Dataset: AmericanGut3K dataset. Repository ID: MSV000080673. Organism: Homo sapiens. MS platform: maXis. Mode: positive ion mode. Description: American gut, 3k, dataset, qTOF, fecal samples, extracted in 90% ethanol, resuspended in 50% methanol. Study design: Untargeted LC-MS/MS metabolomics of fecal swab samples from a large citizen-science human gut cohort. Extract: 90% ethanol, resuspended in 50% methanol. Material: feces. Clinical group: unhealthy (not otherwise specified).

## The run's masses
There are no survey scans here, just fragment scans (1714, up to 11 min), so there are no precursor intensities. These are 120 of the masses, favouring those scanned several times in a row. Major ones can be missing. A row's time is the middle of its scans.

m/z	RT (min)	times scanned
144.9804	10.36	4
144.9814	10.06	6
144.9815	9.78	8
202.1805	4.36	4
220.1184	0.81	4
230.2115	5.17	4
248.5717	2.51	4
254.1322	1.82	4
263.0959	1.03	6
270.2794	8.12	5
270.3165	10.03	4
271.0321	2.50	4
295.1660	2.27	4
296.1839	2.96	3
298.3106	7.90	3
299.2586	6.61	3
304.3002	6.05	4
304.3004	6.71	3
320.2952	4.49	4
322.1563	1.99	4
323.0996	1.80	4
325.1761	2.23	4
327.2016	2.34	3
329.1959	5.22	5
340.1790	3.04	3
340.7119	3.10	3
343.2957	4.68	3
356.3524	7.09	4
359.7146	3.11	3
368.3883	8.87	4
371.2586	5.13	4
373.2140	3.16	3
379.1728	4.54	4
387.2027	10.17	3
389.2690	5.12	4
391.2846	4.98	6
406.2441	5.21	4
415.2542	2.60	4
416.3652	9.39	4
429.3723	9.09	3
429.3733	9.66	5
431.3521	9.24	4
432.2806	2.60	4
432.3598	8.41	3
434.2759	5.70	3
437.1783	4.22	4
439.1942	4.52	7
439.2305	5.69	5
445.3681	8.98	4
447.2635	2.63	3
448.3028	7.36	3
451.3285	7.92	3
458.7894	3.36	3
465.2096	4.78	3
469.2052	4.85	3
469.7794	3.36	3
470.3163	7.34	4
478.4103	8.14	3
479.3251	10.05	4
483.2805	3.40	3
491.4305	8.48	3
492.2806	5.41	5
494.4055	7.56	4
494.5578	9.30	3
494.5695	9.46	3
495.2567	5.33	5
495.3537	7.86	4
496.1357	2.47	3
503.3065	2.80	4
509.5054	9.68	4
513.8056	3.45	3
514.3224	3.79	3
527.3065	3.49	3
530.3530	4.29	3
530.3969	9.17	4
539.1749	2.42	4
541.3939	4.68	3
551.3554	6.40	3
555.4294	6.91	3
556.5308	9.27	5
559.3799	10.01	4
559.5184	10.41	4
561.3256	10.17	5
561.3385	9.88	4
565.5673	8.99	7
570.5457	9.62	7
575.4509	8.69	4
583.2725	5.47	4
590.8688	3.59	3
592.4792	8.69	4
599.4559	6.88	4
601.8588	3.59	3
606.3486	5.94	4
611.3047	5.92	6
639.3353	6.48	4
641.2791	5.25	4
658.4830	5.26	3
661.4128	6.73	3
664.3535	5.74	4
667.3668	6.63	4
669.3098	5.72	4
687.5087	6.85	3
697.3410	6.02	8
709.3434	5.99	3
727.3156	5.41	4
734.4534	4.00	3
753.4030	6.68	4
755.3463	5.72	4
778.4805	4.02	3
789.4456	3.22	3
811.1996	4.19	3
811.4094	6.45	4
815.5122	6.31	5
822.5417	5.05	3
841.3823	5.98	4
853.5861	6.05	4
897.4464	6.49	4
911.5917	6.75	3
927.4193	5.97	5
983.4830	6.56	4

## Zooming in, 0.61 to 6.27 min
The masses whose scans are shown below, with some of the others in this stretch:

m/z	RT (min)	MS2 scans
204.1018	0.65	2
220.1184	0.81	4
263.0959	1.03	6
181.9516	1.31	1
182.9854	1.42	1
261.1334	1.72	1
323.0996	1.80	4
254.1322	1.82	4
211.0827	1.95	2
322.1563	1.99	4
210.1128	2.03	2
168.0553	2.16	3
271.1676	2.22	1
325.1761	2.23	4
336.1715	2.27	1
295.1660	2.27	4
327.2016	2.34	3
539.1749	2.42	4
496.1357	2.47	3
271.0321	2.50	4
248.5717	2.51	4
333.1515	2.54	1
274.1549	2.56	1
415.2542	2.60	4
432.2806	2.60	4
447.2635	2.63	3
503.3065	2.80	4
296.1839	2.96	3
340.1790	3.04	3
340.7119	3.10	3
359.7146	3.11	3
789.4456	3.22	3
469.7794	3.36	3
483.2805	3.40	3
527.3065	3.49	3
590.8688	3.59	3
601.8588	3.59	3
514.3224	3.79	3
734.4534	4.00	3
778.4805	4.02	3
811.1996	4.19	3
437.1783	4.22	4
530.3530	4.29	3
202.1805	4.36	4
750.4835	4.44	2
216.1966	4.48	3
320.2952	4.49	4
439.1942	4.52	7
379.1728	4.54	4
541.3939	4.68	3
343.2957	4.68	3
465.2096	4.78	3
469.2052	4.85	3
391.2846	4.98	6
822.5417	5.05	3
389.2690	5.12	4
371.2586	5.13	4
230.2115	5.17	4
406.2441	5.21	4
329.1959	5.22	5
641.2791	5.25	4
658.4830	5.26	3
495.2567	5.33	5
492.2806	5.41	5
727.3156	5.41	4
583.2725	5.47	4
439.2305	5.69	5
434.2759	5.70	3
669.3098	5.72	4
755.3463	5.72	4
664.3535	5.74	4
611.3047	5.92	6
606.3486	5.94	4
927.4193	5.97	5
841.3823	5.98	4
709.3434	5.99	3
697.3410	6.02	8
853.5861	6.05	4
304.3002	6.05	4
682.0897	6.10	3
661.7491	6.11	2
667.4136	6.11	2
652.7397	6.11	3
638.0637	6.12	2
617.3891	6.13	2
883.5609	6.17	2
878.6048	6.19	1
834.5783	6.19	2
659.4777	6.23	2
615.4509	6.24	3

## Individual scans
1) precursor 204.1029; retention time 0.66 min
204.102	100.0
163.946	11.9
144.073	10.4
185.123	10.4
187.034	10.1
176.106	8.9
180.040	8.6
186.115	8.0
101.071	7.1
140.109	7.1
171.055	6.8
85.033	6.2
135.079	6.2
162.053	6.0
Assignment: Tentative composition C12H14NO2+. A better scan would help confirm this.

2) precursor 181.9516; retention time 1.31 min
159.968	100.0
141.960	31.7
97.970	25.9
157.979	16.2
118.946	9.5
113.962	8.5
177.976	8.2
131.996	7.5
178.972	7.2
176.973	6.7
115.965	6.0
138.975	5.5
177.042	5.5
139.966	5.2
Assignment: Reads as inorganic or metal-containing ion. Confidence 0.80.

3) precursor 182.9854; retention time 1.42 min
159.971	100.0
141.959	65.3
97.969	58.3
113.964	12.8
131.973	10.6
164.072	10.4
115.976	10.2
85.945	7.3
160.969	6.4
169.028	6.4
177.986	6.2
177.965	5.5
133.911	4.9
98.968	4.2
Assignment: Reads as inorganic or metal-containing ion. Confidence 0.80.

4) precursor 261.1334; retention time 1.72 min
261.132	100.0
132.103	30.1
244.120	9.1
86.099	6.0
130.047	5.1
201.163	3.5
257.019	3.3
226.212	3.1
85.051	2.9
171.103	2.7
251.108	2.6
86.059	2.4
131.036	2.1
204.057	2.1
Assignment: Tentative composition C12H21O6+. The call may need more than this one scan.

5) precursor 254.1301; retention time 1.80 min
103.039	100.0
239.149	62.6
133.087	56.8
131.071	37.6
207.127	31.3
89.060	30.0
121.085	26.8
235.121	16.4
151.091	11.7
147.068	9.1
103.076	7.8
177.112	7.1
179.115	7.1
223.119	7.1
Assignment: No confident match or formula.

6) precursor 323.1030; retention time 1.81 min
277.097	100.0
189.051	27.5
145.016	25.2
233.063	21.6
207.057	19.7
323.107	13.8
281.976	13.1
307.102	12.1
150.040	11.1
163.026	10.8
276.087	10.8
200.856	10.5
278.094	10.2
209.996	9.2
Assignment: Likely formula C18H14N2O4 ([M+H]+, ion C18H15N2O4+). A better scan would help confirm this. Confidence 0.77.
Annotated peaks: 163.026 C8H5NO3+• | 276.087 C17H12N2O2+• | 277.097 C17H13N2O2+

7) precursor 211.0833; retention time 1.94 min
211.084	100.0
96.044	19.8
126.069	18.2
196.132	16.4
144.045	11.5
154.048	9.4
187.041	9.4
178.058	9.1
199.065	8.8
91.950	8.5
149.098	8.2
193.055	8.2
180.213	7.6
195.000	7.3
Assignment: Ion formula C8H11N4O3+; adduct and structure open. A better scan would help confirm this.

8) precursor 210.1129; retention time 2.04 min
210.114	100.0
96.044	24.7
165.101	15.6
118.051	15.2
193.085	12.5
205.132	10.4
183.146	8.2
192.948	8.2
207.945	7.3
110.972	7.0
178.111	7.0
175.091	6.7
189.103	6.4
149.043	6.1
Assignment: Precursor loses NH3 to 193.085. Small ions: 118.051 C4H8NO3+.

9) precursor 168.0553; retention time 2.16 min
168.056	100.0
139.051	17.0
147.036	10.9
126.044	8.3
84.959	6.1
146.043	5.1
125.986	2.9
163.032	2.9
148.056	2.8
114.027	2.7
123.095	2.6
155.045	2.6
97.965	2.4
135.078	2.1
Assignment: Precursor loses C2H2O to 126.044.

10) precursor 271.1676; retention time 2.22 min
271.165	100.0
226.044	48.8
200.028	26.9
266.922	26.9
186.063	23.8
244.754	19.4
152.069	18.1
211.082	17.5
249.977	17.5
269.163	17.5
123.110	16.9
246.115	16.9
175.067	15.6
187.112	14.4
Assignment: Unassigned.

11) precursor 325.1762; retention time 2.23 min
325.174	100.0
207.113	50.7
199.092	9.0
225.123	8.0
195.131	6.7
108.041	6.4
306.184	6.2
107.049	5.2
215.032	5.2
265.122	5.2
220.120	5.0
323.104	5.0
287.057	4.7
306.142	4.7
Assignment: Likely formula C16H24N2O5 ([M+H]+, ion C16H25N2O5+). A better scan would help confirm this. Confidence 0.73.
Annotated peaks: 107.049 C7H7O+ | 207.113 C11H15N2O2+ | 225.123 C11H17N2O3+ | 325.174 C16H25N2O5+ precursor

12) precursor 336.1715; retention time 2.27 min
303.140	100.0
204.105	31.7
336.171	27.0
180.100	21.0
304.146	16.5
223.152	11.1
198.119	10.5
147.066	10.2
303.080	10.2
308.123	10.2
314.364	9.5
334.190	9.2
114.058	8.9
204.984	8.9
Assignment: Tentative composition C20H22N3O2+. A better scan would help confirm this.

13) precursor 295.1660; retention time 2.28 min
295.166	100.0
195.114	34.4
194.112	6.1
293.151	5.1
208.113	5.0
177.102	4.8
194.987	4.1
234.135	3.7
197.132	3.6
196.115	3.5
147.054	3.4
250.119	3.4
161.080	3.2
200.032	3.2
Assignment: Tentative composition C15H23N2O4+. A better scan would help confirm this.

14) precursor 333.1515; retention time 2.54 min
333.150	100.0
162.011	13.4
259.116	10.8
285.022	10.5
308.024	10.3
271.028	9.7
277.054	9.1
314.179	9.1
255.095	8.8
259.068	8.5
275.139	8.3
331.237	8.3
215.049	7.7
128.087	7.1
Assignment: Tentative composition C13H26NaO8+. This ion alone may not settle the call.

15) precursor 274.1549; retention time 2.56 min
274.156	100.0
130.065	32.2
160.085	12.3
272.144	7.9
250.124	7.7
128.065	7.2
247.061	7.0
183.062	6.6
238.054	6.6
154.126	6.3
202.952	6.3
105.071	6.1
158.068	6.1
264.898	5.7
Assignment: Tentative composition C15H20N3O2+. This ion alone may not settle the call.

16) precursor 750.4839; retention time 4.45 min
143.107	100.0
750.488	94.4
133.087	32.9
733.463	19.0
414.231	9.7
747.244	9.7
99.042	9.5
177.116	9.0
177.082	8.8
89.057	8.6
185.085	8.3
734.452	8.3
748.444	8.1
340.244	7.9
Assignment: Likely formula C34H68O16 ([M+NH4]+, ion C34H72NO16+). A better scan would help confirm this. Confidence 0.81.
Annotated peaks: 143.107 C8H15O2+ | 414.231 C17H36NO10+ | 734.452 C33H68NO16+ | 750.488 C34H72NO16+ precursor
Structure candidates for C34H68O16 [M+NH4]+, most likely first: CCCCCC(=O)OCCOCCOCCOCCOCCOCCOCCOCCOCCOCCOCCOCCOCCOCCO (in silico) (0.14) | something else (0.86)

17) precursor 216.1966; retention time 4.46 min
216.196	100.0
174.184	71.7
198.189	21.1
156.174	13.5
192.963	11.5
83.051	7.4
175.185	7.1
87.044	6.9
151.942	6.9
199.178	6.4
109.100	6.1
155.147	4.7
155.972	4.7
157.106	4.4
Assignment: Likely formula C12H25NO2 ([M+H]+, ion C12H26NO2+). A better scan would help confirm this. Confidence 0.92.
Annotated peaks: 87.044 C4H7O2+ | 156.174 C10H22N+ | 174.184 C10H24NO+ | 216.196 C12H26NO2+ precursor
Structure candidates for C12H25NO2 [M+H]+, most likely first: CC(=O)NCCCCCCCCCCO (in silico) (0.13) | CCCCCCCCN(CCO)C(C)=O (in silico) (0.04) | something else (0.83)

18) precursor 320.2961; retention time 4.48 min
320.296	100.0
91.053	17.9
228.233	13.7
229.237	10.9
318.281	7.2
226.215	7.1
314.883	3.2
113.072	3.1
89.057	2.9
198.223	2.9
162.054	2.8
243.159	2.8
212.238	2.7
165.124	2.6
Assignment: Tentative composition C21H38NO+. A better scan would help confirm this.

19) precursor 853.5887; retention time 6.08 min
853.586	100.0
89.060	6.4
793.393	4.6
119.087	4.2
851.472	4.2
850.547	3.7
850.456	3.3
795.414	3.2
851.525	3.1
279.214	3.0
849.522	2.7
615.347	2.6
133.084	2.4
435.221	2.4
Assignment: Tentative composition C42H86NaO15+. This ion alone may not settle the call.

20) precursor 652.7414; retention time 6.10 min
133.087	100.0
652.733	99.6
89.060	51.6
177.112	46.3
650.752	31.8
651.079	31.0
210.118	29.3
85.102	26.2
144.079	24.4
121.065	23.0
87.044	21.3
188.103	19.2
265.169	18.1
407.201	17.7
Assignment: Small ions: 89.060 C4H9O2+, 87.044 C4H7O2+, 85.102 C6H13+. Often a marker: 89.060 (polyethylene glycol unit); isomers are possible.

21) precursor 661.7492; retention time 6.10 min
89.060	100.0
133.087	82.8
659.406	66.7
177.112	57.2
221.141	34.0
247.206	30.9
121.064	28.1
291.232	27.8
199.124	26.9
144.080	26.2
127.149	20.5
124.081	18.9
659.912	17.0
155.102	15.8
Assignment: Small ions: 89.060 C4H9O2+. Often a marker: 89.060 (polyethylene glycol unit); isomers are possible.

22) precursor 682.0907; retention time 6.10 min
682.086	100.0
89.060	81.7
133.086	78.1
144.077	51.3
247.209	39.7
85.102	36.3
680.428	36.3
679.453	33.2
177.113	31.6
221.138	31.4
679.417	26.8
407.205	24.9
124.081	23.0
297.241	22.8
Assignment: Small ions: 89.060 C4H9O2+, 85.102 C6H13+. Often a marker: 89.060 (polyethylene glycol unit); isomers are possible.

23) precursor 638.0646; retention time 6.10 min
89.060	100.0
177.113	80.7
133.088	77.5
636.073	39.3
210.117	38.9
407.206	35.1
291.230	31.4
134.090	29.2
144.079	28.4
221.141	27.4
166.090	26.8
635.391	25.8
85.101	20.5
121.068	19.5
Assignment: Small ions: 89.060 C4H9O2+, 85.101 C6H13+. Often a marker: 89.060 (polyethylene glycol unit); isomers are possible.

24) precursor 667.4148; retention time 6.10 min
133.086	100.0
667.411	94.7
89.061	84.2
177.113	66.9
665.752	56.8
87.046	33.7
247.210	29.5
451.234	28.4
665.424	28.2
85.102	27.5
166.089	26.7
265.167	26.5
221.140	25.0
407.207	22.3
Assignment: Small ions: 85.102 C6H13+.

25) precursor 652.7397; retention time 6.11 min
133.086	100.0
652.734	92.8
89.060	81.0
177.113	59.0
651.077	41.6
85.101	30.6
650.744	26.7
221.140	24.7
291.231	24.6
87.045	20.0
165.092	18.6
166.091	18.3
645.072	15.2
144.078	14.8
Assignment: Small ions: 89.060 C4H9O2+, 85.101 C6H13+. Often a marker: 89.060 (polyethylene glycol unit); isomers are possible.

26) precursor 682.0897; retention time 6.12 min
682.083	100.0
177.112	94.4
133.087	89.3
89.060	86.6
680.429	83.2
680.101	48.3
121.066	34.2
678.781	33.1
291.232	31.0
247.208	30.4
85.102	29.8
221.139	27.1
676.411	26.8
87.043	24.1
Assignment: Small ions: 89.060 C4H9O2+. Often a marker: 89.060 (polyethylene glycol unit); isomers are possible.

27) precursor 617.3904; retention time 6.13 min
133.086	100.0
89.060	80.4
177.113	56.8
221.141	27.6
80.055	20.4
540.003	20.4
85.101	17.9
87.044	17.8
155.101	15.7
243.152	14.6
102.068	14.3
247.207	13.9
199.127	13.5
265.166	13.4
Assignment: Small ions: 89.060 C4H9O2+, 87.044 C4H7O2+, 85.101 C6H13+. Often a marker: 89.060 (polyethylene glycol unit); isomers are possible.

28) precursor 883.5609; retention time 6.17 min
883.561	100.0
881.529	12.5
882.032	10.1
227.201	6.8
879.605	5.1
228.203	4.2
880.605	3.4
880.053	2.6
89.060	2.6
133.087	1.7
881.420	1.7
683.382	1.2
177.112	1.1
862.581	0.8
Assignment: Tentative composition C42H84NaO17+.

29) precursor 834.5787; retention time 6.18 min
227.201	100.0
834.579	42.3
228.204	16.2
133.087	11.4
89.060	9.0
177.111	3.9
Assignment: [M+NH4]+ of C40H80O16; probably CCCCCCCCCCCC(=O)OCCOCCOCCOCCOCCOCCOCCOCCOCCOCCOCCOCCOCCOCCO or a near isomer. Confidence 0.76.
Annotated peaks: 89.060 C4H9O2+ | 227.201 C14H27O2+ | 834.579 C40H84NO16+ precursor

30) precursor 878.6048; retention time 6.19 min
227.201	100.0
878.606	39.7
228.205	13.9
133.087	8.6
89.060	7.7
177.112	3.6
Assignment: [M+NH4]+ of C42H84O17; probably CCCCCCCCCCCC(=O)OCCOCCOCCOCCOCCOCCOCCOCCOCCOCCOCCOCCOCCOCCOCCO or a near isomer. Confidence 0.76. Likely class: Fatty Acyls.
Annotated peaks: 89.060 C4H9O2+ | 227.201 C14H27O2+ | 878.606 C42H88NO17+ precursor

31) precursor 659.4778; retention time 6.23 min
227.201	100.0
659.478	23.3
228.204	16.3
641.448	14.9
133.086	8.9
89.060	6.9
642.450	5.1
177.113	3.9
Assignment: Small ions: 89.060 C4H9O2+.

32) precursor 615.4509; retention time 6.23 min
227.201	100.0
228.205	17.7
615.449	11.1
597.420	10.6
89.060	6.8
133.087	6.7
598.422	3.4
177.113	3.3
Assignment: Small ions: 89.060 C4H9O2+.

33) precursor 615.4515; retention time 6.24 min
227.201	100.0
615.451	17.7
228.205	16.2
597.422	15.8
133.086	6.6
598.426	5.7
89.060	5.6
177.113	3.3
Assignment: Small ions: 89.060 C4H9O2+.

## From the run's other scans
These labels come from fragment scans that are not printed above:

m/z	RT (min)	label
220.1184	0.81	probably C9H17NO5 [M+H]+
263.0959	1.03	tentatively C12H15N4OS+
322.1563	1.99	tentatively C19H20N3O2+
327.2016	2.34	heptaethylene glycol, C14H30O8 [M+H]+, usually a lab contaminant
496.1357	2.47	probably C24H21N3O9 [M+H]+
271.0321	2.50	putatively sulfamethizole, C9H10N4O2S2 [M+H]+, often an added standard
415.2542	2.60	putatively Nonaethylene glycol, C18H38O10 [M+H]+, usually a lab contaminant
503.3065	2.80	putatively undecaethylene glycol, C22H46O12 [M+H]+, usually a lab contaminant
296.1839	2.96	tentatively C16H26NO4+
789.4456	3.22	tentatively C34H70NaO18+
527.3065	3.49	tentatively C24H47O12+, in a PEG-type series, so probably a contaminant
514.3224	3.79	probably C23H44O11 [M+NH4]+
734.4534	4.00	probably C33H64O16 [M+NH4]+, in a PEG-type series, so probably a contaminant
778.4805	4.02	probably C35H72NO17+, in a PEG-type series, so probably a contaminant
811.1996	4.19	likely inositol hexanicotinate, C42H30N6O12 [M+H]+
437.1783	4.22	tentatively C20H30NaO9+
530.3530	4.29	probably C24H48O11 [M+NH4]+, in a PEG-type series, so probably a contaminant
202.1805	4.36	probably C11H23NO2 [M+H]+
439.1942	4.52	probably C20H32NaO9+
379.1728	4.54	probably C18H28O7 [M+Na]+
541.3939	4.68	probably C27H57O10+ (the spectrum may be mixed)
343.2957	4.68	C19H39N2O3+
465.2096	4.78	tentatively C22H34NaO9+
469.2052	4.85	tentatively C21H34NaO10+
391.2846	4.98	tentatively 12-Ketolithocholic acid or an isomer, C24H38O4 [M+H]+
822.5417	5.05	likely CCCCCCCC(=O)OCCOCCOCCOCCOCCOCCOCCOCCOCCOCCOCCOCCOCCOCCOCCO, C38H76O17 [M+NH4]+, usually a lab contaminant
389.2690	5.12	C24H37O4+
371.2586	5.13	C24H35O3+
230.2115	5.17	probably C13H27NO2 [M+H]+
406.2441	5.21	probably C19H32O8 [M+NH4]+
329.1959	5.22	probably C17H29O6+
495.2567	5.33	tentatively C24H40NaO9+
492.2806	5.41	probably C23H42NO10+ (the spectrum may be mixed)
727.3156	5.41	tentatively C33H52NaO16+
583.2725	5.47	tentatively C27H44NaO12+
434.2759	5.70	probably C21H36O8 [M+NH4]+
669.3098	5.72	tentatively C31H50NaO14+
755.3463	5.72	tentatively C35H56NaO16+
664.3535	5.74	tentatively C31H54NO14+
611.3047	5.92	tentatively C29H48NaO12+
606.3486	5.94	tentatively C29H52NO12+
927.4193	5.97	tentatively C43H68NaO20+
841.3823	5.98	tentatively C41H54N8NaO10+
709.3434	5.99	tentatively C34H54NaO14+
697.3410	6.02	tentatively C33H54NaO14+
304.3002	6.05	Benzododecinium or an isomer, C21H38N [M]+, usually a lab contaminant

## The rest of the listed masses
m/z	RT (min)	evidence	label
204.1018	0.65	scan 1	tentatively C12H14NO2+
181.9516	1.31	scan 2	probably an inorganic or metal-containing ion
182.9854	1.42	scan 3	probably an inorganic or metal-containing ion
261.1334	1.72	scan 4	tentatively C12H21O6+
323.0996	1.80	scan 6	probably C18H14N2O4 [M+H]+
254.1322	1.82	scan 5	unknown
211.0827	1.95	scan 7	probably C8H11N4O3+
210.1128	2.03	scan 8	unknown
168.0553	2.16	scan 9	unknown
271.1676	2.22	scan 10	unknown
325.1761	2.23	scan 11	probably C16H24N2O5 [M+H]+
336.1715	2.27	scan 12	tentatively C20H22N3O2+
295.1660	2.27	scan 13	tentatively C15H23N2O4+
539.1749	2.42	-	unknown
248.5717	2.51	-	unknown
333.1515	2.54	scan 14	tentatively C13H26NaO8+
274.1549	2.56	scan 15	tentatively C15H20N3O2+
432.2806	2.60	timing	probably [M+NH4]+ of the molecule that gives 415.2542 (putatively Nonaethylene glycol), usually a lab contaminant
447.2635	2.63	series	probably an ethoxylated polymer, one of a series with steps of C2H4O
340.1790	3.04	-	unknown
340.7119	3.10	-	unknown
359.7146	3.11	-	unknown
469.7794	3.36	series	probably an ethoxylated polymer, one of a series with steps of C2H4O
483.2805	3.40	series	probably an ethoxylated polymer, one of a series with steps of C2H4O
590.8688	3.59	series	probably an ethoxylated polymer, one of a series with steps of C2H4O
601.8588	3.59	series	probably an ethoxylated polymer, one of a series with steps of C2H4O
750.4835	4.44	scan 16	probably C34H68O16 [M+NH4]+
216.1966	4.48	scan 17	probably C12H25NO2 [M+H]+
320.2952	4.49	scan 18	tentatively C21H38NO+
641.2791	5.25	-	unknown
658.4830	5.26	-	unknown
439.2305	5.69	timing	probably [M+Na]+ of the molecule that gives 434.2759 (C21H36O8)
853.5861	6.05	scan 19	tentatively C42H86NaO15+
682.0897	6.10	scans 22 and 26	unknown
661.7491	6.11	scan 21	unknown
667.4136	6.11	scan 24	unknown
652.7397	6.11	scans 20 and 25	unknown
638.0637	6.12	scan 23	unknown
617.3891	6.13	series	probably an ethoxylated polymer, one of a series with steps of C2H4O
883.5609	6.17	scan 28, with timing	probably [M+Na]+ of the molecule that gives 878.6048 (C42H84O17), usually a lab contaminant
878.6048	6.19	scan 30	likely CCCCCCCCCCCC(=O)OCCOCCOCCOCCOCCOCCOCCOCCOCCOCCOCCOCCOCCOCCOCCO or an isomer, C42H84O17 [M+NH4]+, usually a lab contaminant
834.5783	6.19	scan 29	likely CCCCCCCCCCCC(=O)OCCOCCOCCOCCOCCOCCOCCOCCOCCOCCOCCOCCOCCOCCO or an isomer, C40H80O16 [M+NH4]+, usually a lab contaminant
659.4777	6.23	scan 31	unknown
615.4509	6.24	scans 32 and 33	unknown

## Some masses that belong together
- At 2.60 min, 2 masses probably come from one molecule, putatively Nonaethylene glycol (C18H38O10), usually a lab contaminant: 415.2542 [M+H]+ and 432.2806 [M+NH4]+.
- At 5.70 min, 2 masses probably come from one molecule, C21H36O8: 434.2759 [M+NH4]+ and 439.2305 [M+Na]+.
- At 6.19 min, 2 masses probably come from one molecule, likely CCCCCCCCCCCC(=O)OCCOCCOCCOCCOCCOCCOCCOCCOCCOCCOCCOCCOCCOCCOCCO or an isomer (C42H84O17), usually a lab contaminant: 878.6048 [M+NH4]+ and 883.5609 [M+Na]+.